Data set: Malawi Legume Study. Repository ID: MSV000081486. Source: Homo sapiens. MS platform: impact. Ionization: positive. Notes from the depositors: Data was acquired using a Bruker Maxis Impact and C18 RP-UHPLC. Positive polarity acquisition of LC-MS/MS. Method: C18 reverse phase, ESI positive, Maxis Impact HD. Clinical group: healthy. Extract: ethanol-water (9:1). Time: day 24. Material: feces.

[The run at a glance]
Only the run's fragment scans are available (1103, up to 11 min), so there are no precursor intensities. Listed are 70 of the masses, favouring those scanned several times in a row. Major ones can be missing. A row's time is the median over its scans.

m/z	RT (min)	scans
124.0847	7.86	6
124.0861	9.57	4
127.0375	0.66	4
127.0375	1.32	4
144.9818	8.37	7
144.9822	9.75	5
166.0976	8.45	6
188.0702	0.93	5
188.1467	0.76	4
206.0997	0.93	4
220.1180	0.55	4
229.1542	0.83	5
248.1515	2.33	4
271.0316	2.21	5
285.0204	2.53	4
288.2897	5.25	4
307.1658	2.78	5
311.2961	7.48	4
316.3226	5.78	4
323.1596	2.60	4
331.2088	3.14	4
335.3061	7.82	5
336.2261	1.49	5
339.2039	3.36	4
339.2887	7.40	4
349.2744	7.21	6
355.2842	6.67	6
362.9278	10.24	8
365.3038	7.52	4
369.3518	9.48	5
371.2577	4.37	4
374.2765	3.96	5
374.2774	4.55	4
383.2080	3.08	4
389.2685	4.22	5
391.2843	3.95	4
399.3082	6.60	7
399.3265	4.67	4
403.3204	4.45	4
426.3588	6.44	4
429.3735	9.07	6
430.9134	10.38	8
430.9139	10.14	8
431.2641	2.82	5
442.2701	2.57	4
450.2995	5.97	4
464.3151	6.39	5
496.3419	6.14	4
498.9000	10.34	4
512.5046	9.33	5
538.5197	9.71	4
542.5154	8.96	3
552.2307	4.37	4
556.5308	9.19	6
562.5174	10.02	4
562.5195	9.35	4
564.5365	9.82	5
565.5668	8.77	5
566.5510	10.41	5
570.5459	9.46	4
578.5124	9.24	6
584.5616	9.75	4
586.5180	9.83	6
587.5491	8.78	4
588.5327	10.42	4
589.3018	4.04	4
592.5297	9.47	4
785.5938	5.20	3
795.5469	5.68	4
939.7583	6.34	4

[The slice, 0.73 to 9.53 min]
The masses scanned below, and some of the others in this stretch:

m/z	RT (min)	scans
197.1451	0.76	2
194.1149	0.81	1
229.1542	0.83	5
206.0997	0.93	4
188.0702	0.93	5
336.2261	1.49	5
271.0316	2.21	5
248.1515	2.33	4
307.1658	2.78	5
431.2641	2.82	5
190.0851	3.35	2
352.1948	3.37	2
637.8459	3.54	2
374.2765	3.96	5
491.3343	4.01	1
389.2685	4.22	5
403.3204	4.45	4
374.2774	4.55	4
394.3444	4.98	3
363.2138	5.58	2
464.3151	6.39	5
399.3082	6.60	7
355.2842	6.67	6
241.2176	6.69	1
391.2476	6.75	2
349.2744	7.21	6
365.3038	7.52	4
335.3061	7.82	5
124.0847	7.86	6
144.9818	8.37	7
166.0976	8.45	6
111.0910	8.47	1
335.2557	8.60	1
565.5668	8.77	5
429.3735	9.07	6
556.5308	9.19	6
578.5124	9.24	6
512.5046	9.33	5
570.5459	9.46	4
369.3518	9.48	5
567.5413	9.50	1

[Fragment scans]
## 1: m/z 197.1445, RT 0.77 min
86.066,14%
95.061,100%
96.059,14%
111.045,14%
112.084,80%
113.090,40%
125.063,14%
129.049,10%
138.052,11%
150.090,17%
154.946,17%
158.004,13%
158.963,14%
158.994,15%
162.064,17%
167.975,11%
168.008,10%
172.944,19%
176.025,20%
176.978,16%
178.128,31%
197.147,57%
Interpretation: No formula scored well. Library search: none.

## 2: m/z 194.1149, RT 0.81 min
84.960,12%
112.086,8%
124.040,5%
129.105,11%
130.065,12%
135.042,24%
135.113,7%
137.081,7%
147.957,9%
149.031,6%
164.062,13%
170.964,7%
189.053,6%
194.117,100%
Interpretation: Neutral losses: C3H9N to 135.042. No formula scored well. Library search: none.

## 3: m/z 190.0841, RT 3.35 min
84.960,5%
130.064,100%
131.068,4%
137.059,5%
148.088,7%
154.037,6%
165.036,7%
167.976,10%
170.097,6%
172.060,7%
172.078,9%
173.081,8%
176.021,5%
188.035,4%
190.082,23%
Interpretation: Tentative composition C9H13NNaO2+. A better scan would help confirm this.
Peaks: 190.082 C9H13NNaO2+ precursor; 137.059 C8H9O2+ loss of CH4NNa; 130.064 C7H9NNa+ loss of C2H4O2

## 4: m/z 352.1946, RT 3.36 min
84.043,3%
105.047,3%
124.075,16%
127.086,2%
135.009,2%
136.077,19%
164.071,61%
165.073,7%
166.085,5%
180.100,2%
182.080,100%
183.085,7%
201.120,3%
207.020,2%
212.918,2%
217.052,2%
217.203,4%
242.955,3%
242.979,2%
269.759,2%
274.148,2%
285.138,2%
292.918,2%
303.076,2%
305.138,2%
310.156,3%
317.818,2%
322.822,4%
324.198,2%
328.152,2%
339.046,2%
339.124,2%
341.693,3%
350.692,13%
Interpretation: Ranked ion formulas (unconfirmed): C19H30NO3S+, score 0.56; C15H30NO8+, score 0.09. If right, neutral C19H29NO3S, [M+H]+. If C19H30NO3S+: assigned ions: 182.080 C9H12NO3+, 164.071 C9H10NO2+, 136.077 C8H10NO+, 124.075 C7H10NO+. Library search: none.

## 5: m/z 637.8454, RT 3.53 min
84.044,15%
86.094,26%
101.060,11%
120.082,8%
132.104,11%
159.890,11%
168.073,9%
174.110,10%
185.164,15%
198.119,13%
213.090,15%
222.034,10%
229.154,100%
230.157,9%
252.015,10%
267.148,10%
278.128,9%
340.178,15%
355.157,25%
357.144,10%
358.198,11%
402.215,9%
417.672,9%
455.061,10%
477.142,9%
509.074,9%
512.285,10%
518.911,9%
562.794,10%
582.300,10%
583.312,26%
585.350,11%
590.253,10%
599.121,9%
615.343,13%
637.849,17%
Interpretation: By mass alone: 120.082 C8H10N+, 84.044 C4H6NO+. Possible markers: 84.044 (glutamate or glutamine fragment). No formula scored well. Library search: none.

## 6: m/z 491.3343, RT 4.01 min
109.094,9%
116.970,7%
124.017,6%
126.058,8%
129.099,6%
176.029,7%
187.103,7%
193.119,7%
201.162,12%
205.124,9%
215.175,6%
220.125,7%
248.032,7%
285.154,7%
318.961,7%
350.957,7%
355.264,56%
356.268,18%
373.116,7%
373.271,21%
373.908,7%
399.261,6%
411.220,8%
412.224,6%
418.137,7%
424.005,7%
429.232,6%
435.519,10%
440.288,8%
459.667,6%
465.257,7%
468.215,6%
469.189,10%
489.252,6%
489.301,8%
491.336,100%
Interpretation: Tentative composition C27H48NaO6+. Another ion of the same compound would help confirm this.

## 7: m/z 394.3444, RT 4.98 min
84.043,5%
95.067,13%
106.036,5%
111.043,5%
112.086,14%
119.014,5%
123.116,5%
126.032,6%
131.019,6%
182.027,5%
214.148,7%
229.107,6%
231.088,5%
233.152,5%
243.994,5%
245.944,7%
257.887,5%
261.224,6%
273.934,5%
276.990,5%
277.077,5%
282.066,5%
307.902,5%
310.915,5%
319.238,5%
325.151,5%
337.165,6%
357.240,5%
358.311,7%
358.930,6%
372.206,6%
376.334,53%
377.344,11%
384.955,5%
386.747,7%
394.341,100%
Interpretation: Ion formula C23H44N3O2+; adduct and structure open. A better scan would help confirm this.

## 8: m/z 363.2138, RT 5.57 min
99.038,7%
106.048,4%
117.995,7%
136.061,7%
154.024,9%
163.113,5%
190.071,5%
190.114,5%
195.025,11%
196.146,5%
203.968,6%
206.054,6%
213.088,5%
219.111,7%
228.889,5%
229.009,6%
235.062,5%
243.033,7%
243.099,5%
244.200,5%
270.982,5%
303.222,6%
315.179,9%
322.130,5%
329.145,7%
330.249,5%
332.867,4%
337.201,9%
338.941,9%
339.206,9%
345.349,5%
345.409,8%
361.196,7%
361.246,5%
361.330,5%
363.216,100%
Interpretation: Ion formula C19H32NaO5+; adduct and structure open. Another ion of the same compound would help confirm this.

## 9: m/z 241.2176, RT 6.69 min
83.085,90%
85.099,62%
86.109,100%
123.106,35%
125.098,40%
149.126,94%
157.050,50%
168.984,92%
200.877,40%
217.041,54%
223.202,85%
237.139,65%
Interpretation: Ion formula C15H29O2+; adduct and structure open. A better scan would help confirm this. Much of the strong signal is not assigned to this ion.

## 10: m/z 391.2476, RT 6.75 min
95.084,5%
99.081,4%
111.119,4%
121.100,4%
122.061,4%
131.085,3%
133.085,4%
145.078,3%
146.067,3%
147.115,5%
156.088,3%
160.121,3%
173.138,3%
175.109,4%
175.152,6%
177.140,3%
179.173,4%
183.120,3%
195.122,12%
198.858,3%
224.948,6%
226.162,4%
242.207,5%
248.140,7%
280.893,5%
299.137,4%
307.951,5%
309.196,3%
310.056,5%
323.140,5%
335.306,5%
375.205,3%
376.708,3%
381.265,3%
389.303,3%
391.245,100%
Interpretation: Tentative composition C23H35O5+.

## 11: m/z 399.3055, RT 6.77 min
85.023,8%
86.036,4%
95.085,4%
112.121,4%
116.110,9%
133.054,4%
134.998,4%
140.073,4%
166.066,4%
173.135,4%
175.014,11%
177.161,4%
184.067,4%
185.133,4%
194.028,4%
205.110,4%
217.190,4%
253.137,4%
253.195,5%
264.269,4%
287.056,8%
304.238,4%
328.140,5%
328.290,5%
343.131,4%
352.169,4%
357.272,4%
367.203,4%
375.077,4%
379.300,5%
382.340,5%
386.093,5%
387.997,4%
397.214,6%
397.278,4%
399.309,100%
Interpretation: Tentative composition C21H44NaO5+. Another ion of the same compound would help confirm this.

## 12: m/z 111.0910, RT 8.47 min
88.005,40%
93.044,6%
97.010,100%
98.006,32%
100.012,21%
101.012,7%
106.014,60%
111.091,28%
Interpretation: Tentative composition C6H11N2+. A better scan would help confirm this. Much of the strong signal is not assigned to this ion.

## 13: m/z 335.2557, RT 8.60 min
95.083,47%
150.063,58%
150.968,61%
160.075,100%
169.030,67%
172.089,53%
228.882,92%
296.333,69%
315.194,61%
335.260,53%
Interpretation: Tentative composition C21H35O3+. A better scan would help confirm this. Much of the strong signal is not assigned to this ion.

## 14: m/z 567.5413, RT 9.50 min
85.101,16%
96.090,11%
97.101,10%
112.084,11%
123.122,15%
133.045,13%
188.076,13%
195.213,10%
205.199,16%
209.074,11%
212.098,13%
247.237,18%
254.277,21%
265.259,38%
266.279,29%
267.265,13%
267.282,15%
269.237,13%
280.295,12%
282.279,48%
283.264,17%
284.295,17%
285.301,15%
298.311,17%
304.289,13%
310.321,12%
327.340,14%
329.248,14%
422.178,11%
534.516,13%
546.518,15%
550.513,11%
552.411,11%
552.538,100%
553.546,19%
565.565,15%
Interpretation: Neutral losses: NH3 to 550.513. By mass alone: 97.101 C7H13+, 85.101 C6H13+. No formula scored well. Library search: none.

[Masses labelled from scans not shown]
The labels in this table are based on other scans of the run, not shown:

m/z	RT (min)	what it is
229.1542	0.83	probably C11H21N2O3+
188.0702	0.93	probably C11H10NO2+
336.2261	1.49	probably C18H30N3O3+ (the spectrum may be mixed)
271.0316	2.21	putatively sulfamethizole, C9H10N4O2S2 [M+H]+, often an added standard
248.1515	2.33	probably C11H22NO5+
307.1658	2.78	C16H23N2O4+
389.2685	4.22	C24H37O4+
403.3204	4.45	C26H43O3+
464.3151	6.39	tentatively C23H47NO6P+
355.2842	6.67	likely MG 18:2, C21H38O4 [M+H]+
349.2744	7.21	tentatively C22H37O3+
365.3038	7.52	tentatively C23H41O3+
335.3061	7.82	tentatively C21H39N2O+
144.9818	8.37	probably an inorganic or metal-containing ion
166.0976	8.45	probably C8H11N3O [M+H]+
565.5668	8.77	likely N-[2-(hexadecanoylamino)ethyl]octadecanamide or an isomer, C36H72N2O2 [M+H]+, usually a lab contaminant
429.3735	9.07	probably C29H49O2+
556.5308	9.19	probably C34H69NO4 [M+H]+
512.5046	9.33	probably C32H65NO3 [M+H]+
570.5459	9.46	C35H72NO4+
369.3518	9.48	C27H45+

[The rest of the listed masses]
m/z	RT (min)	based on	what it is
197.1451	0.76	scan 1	unknown
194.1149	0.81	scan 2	unknown
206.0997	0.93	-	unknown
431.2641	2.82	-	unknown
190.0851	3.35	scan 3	tentatively C9H13NNaO2+
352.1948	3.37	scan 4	unknown
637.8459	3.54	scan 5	unknown
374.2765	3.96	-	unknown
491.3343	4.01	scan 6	tentatively C27H48NaO6+
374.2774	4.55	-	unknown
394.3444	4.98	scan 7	probably C23H44N3O2+
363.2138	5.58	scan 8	probably C19H32NaO5+
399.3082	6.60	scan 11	tentatively C21H44NaO5+
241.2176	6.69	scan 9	probably C15H29O2+ (the spectrum may be mixed)
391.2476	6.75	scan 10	tentatively C23H35O5+
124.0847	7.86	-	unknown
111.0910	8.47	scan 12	tentatively C6H11N2+ (the spectrum may be mixed)
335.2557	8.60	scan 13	tentatively C21H35O3+ (the spectrum may be mixed)
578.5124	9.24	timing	probably [M+Na]+ of the molecule that gives 556.5308 (C34H69NO4)
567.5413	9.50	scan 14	unknown

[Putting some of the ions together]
- At 9.19 min, 2 masses probably come from one molecule, C34H69NO4: 556.5308 [M+H]+ and 578.5124 [M+Na]+.